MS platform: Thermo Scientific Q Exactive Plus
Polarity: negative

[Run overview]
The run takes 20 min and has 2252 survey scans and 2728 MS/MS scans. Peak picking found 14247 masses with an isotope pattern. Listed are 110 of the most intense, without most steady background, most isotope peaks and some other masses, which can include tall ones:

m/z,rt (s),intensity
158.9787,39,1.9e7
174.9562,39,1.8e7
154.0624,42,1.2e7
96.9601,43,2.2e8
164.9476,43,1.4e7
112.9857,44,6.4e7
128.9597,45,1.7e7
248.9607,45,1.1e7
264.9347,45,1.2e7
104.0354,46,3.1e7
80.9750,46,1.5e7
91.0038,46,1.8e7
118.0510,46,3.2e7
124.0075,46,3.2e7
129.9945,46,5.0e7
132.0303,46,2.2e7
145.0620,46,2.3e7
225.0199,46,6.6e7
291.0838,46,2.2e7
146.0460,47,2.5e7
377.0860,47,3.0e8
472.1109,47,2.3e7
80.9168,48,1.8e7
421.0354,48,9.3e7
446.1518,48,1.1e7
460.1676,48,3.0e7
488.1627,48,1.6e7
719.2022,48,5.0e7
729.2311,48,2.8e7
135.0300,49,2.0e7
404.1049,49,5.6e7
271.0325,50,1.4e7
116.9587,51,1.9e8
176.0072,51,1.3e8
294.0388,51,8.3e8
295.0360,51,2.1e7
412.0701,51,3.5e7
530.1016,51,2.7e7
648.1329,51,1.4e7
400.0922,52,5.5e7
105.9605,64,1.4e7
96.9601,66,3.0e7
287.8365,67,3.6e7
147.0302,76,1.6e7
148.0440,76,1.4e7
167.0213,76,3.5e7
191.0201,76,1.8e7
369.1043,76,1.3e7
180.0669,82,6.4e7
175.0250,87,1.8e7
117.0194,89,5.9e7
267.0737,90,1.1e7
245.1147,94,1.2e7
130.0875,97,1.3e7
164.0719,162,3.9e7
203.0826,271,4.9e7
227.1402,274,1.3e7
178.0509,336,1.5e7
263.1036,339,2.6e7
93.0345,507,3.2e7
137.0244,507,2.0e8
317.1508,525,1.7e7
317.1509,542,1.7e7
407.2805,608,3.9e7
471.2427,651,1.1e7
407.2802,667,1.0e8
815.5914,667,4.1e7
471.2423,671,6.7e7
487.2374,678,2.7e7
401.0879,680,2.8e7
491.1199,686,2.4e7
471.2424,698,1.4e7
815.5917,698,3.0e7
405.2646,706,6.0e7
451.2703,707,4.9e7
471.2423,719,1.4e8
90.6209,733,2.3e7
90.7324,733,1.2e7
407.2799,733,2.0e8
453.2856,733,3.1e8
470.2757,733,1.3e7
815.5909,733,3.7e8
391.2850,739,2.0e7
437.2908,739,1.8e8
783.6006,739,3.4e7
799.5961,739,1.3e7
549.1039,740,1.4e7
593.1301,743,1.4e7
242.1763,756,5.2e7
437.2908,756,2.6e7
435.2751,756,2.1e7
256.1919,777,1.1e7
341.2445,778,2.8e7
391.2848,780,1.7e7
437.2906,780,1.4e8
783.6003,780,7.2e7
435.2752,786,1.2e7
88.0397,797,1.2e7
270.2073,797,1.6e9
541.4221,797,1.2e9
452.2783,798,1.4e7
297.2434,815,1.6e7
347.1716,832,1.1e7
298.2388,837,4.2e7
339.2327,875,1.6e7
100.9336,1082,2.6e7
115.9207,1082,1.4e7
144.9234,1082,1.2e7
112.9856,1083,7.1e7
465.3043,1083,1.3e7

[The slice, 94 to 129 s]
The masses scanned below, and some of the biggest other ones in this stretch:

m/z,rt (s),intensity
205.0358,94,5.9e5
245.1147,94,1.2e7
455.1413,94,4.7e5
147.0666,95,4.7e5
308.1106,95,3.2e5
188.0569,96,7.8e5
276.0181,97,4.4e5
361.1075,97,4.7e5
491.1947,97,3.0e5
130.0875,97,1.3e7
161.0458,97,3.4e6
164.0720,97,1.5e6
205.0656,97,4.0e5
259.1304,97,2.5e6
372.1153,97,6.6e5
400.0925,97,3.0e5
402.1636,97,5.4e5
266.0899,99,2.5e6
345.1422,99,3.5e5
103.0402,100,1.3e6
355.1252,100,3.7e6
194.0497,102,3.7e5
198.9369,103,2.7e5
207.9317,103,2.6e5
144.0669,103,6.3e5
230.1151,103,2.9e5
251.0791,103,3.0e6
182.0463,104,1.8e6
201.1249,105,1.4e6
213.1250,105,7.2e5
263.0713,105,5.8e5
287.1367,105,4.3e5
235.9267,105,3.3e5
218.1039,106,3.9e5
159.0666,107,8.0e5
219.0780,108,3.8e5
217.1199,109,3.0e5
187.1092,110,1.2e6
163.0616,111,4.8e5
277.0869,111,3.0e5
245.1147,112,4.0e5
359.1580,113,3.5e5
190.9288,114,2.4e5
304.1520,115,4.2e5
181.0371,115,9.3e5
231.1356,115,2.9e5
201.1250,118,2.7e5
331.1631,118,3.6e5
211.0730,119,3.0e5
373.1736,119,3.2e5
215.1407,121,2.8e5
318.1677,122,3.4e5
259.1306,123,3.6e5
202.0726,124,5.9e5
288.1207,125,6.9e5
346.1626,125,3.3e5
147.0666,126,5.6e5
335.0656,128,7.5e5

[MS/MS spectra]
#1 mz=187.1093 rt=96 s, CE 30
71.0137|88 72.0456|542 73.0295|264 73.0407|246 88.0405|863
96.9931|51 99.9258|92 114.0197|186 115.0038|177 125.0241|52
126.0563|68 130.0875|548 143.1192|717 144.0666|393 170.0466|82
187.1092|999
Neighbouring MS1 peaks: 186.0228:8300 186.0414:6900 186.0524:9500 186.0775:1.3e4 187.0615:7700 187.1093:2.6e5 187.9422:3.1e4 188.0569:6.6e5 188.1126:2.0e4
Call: Ion formula C8H15N2O3-; adduct and structure open. Class: Carboxylic acids and derivatives.

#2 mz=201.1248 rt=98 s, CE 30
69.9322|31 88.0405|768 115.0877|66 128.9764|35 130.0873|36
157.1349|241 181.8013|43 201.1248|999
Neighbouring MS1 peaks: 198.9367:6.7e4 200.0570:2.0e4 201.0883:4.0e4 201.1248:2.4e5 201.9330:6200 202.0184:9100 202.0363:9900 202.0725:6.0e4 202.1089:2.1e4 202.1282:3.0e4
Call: Ion C9H17N2O3-, likely [M-H]- of C9H18N2O3; structure open. Class: Carboxylic acids and derivatives.

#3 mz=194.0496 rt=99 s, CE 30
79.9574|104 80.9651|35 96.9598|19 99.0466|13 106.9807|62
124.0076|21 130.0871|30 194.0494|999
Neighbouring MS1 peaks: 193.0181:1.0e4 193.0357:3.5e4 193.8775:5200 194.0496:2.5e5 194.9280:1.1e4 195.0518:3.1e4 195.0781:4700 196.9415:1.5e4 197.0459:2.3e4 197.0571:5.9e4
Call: Ion formula C6H12NO4S-; adduct and structure open.

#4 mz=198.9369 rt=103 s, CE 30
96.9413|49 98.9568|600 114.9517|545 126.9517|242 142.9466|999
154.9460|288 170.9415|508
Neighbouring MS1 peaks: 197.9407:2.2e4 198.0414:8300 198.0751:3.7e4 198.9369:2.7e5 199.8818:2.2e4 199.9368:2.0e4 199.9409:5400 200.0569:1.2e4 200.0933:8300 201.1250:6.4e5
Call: Reads as inorganic or metal-containing ion.

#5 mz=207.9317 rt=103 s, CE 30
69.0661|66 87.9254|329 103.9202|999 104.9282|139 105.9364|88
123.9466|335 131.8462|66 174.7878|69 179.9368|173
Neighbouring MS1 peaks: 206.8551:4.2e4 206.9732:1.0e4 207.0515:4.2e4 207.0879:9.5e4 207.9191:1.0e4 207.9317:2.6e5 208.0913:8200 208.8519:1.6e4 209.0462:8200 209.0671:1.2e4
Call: Reads as inorganic or metal-containing ion.

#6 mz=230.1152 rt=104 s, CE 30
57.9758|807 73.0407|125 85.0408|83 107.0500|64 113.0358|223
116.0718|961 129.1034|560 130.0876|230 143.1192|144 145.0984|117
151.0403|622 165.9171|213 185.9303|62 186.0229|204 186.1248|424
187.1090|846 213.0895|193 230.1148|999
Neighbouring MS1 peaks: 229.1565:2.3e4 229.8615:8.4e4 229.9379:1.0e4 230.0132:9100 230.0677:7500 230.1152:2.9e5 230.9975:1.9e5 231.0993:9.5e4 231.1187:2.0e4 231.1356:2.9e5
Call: Precursor loses NH3 to 213.0895, HNCO to 187.1090, CO2 to 186.1248. [M-H]- of C9H17N3O4; probably Gly-Gly-Val, CC(C)C(NC(=O)CNC(=O)CN)C(=O)O or a near isomer. Class: Carboxylic acids and derivatives.

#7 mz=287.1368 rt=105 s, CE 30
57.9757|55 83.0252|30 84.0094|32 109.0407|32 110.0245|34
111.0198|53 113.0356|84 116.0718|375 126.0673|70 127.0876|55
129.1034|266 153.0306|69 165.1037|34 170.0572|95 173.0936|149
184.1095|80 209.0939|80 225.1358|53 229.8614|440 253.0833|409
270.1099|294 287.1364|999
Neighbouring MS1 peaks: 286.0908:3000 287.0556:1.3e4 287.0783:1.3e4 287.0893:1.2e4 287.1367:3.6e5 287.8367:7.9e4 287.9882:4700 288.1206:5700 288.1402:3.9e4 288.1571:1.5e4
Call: Precursor loses NH3 to 270.1099. Ion C11H19N4O5-, likely [M-H]- of C11H20N4O5; structure open.
Possible structures for C11H20N4O5 [M-H]- (probability):
- 0.48 Asn-Gly-Val, CC(C)C(NC(=O)CNC(=O)C(N)CC(N)=O)C(=O)O
- 0.52 none of these

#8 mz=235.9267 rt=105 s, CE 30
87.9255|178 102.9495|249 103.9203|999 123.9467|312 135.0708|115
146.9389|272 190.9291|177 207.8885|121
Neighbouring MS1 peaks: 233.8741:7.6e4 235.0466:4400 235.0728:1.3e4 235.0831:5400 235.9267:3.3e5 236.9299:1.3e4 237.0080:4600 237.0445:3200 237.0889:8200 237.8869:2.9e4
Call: Reads as inorganic or metal-containing ion.

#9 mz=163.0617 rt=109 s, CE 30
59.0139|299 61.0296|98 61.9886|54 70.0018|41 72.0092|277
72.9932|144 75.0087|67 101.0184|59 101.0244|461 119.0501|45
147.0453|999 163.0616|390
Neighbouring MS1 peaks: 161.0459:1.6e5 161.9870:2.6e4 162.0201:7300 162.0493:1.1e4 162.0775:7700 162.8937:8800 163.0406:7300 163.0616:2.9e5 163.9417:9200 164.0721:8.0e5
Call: Ion formula C6H11O5-; adduct and structure open.

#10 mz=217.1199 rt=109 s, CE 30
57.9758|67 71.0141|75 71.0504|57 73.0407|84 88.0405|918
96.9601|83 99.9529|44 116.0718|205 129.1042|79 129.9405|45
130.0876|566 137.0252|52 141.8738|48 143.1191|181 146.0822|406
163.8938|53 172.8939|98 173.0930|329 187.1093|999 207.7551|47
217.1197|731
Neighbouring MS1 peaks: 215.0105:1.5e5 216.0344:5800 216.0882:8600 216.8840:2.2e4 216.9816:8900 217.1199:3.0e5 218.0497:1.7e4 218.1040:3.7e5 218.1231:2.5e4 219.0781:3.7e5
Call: Ion C9H17N2O4-, likely [M-H]- of C9H18N2O4; structure open. Class: Carboxylic acids and derivatives.
Possible structures for C9H18N2O4 [M-H]- (probability):
- 0.18 Serylleucine, CC(C)CC(NC(=O)C(N)CO)C(=O)O
- 0.11 Ser-Ile, CCC(C)C(NC(=O)C(N)CO)C(=O)O
- 0.04 CCC(C)C(N)C(=O)OC(=O)C(N)CO
- 0.67 none of these

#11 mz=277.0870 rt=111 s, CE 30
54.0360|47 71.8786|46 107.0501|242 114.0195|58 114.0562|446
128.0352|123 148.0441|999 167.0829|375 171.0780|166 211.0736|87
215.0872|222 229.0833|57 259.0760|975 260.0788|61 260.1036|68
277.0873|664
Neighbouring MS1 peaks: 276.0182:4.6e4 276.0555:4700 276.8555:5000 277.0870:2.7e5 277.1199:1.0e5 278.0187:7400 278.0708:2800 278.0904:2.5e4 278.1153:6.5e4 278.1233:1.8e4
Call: Precursor loses H2O to 259.0760, C5H7NO3 to 148.0441. [M-H]- of C10H18N2O5S; probably gamma-Glutamylmethionine, CSCCC(NC(=O)CCC(N)C(=O)O)C(=O)O or a near isomer. Class: Carboxylic acids and derivatives.

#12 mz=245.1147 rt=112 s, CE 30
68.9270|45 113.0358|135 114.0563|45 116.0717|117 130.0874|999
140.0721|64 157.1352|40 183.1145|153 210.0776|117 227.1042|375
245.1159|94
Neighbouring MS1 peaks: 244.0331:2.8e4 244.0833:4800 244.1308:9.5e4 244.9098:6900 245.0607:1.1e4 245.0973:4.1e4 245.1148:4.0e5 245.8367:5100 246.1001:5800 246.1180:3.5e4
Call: Ion C10H17N2O5-, likely [M-H]- of C10H18N2O5; structure open. Class: Carboxylic acids and derivatives.
Possible structures for C10H18N2O5 [M-H]- (probability):
- 0.16 aspartylleucine, CC(C)CC(NC(=O)C(N)CC(=O)O)C(=O)O
- 0.14 Asp-Ile, CCC(C)C(NC(=O)C(N)CC(=O)O)C(=O)O
- 0.70 none of these

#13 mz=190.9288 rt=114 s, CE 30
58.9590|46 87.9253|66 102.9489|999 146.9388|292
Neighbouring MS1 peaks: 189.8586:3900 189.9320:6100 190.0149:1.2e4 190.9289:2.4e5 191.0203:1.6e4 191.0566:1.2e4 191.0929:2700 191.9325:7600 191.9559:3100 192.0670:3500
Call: Reads as inorganic or metal-containing ion.

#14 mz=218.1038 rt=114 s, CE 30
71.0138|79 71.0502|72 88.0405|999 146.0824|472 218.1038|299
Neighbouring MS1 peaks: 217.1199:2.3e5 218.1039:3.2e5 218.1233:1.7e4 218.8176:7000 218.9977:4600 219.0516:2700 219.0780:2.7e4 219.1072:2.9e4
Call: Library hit: pantothenic acid; C9H17NO5; [M-H]-; CC(C)(CO)C(O)C(=O)NCCC(=O)O. Isomers are not excluded. Belongs to Organic oxygen compounds / Organooxygen compounds.

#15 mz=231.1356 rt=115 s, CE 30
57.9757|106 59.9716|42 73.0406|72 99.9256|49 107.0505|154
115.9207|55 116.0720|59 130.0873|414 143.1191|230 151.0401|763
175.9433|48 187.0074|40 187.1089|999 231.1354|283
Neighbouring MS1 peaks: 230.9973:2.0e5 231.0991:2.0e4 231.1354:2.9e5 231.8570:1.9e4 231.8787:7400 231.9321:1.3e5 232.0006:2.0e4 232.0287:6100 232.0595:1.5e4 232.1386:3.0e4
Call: Ion C10H19N2O4-, likely [M-H]- of C10H20N2O4; structure open. Class: Carboxylic acids and derivatives.

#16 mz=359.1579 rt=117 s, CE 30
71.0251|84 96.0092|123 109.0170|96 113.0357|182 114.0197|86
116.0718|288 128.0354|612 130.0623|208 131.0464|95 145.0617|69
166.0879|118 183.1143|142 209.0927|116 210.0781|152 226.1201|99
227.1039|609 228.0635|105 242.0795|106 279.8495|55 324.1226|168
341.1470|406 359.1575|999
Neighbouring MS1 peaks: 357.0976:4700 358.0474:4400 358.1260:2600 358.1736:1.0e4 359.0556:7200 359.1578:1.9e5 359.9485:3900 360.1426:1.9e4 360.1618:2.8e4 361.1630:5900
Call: Ion formula probably C14H23N4O7-.
Possible structures for C14H24N4O7 [M-H]- (probability):
- 0.12 Asn-Glu-Val, CC(C)C(NC(=O)C(CCC(=O)O)NC(=O)C(N)CC(N)=O)C(=O)O
- 0.07 Asp-Asn-Leu, CC(C)CC(NC(=O)C(CC(N)=O)NC(=O)C(N)CC(=O)O)C(=O)O
- 0.04 Asp-Leu-Asn, CC(C)CC(NC(=O)C(N)CC(=O)O)C(=O)NC(CC(N)=O)C(=O)O
- 0.04 CCCC(NC(=O)C(CCC(=O)O)NC(=O)C(N)CC(N)=O)C(=O)O (in silico)
- 0.04 Asp-Asn-Ile, CCC(C)C(NC(=O)C(CC(N)=O)NC(=O)C(N)CC(=O)O)C(=O)O
- 0.69 none of these

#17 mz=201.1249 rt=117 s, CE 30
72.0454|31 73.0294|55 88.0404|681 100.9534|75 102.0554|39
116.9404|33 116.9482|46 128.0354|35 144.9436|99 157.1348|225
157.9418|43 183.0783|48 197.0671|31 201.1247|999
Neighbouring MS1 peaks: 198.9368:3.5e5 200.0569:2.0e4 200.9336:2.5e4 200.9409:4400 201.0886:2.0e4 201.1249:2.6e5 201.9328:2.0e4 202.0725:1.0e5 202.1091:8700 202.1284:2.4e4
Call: Ion C9H17N2O3-, likely [M-H]- of C9H18N2O3; structure open. Class: Carboxylic acids and derivatives.

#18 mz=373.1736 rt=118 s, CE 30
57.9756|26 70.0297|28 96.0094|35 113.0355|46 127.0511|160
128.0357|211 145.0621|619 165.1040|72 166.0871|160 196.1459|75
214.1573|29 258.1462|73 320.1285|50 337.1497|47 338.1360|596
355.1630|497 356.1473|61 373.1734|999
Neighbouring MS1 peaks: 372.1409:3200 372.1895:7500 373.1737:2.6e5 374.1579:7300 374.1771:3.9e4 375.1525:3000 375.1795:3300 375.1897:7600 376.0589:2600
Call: Precursor loses H2O to 355.1630, H2O + NH3 to 338.1360. Ion C15H25N4O7-, likely [M-H]- of C15H26N4O7; structure open.
Possible structures for C15H26N4O7 [M-H]- (probability):
- 0.19 Asp-Ile-Gln, CCC(C)C(NC(=O)C(N)CC(=O)O)C(=O)NC(CCC(N)=O)C(=O)O
- 0.12 Asp-Leu-Gln, CC(C)CC(NC(=O)C(N)CC(=O)O)C(=O)NC(CCC(N)=O)C(=O)O
- 0.69 none of these

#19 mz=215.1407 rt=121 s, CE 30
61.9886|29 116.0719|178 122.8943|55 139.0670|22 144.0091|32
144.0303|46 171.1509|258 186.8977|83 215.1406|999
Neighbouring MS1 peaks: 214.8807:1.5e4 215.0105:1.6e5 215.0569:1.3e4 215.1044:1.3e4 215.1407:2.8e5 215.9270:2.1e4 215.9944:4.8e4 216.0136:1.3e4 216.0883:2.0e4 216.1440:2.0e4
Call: Ion formula C10H19N2O3-; adduct and structure open. Class: Carboxylic acids and derivatives.

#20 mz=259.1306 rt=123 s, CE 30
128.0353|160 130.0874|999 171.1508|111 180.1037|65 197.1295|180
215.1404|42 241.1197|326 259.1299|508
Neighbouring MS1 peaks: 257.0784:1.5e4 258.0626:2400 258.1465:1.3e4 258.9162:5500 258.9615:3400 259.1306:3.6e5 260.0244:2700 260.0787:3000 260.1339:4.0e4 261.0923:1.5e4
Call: Ion formula C11H19N2O5-; adduct and structure open. Class: Carboxylic acids and derivatives.

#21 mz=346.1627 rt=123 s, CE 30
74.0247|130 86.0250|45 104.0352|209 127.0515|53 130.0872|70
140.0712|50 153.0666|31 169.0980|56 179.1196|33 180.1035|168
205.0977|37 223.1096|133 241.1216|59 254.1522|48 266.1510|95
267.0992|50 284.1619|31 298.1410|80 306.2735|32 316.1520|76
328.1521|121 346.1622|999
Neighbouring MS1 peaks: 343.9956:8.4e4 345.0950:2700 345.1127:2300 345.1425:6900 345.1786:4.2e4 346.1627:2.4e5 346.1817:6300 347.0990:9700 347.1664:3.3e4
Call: Precursor loses H2O to 328.1521, CH2O to 316.1520. Ion formula probably C14H24N3O7-.
Possible structures for C14H25N3O7 [M-H]- (probability):
- 0.14 Glu-Ile-Ser, CCC(C)C(NC(=O)C(N)CCC(=O)O)C(=O)NC(CO)C(=O)O
- 0.11 Ile-Glu-Ser, CCC(C)C(N)C(=O)NC(CCC(=O)O)C(=O)NC(CO)C(=O)O
- 0.08 Glu-Leu-Ser, CC(C)CC(NC(=O)C(N)CCC(=O)O)C(=O)NC(CO)C(=O)O
- 0.07 Glu-Ser-Leu, CC(C)CC(NC(=O)C(CO)NC(=O)C(N)CCC(=O)O)C(=O)O
- 0.06 Leu-Glu-Ser, CC(C)CC(N)C(=O)NC(CCC(=O)O)C(=O)NC(CO)C(=O)O
- 0.54 none of these

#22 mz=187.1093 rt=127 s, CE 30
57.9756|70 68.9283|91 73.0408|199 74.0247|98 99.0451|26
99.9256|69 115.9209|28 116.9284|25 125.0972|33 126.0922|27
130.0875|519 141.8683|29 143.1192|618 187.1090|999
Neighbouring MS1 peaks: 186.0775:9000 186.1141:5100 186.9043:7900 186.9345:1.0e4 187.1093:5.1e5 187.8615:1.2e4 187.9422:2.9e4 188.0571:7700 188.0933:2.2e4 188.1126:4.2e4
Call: Neutral formula C8H16N2O3 ([M-H]-); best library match Gly-Leu, SMILES CC(C)CC(NC(=O)CN)C(=O)O. The spectrum does not separate it from Gly-Ile (CCC(C)C(NC(=O)CN)C(=O)O). Compound class: Carboxylic acids and derivatives.

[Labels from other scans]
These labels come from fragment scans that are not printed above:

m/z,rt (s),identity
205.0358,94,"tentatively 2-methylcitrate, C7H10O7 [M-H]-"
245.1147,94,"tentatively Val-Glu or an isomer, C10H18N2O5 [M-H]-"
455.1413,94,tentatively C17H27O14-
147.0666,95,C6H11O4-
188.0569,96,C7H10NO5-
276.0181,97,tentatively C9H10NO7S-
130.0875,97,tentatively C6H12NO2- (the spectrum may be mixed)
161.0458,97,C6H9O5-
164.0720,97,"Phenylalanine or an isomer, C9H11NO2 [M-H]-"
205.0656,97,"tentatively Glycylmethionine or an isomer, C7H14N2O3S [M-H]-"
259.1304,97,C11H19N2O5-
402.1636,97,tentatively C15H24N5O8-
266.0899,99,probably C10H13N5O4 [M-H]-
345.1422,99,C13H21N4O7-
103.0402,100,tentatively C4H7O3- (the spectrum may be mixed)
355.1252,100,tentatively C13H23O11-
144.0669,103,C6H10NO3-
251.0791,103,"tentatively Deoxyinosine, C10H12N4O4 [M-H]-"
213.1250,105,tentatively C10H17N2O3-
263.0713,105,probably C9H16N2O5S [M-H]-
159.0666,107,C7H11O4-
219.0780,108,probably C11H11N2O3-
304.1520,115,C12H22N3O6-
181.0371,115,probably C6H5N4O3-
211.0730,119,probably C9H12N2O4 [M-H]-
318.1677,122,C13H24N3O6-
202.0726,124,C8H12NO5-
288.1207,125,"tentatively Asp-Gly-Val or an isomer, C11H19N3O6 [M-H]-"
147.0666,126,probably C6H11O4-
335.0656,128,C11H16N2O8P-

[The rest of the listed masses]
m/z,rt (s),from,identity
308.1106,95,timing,probably [M+NO3]- of the molecule that gives 245.1147 (tentatively Val-Glu or an isomer)
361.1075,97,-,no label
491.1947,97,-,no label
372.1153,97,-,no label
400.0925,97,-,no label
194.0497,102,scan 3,C6H12NO4S-
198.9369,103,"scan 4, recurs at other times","probably an inorganic or metal-containing ion (perhaps background, or a peak's tail)"
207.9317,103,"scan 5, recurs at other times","probably an inorganic or metal-containing ion (perhaps background, or a peak's tail)"
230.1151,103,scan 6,"likely Gly-Gly-Val or an isomer, C9H17N3O4 [M-H]-"
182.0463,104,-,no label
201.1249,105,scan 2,probably C9H18N2O3 [M-H]-
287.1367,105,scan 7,probably C11H20N4O5 [M-H]-
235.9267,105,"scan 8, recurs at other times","probably an inorganic or metal-containing ion (perhaps background, or a peak's tail)"
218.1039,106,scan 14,"putatively pantothenic acid, C9H17NO5 [M-H]-"
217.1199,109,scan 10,probably C9H18N2O4 [M-H]-
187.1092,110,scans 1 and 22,"putatively Gly-Leu or an isomer, C8H16N2O3 [M-H]-"
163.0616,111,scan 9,probably C6H11O5-
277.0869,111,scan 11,"likely gamma-Glutamylmethionine or an isomer, C10H18N2O5S [M-H]-"
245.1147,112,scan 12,probably C10H18N2O5 [M-H]-
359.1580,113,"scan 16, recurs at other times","tentatively C14H23N4O7- (perhaps background, or a peak's tail)"
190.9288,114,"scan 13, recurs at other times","probably an inorganic or metal-containing ion (perhaps background, or a peak's tail)"
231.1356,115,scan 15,probably C10H20N2O4 [M-H]-
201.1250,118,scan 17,probably C9H18N2O3 [M-H]-
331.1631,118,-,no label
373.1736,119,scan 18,probably C15H26N4O7 [M-H]-
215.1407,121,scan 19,C10H19N2O3-
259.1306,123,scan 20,C11H19N2O5-
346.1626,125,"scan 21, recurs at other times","tentatively C14H24N3O7- (perhaps background, or a peak's tail)"

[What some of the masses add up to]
- At 94 s, 2 masses probably come from one molecule, tentatively Val-Glu or an isomer (C10H18N2O5): 245.1147 [M-H]- and 308.1106 [M+NO3]-.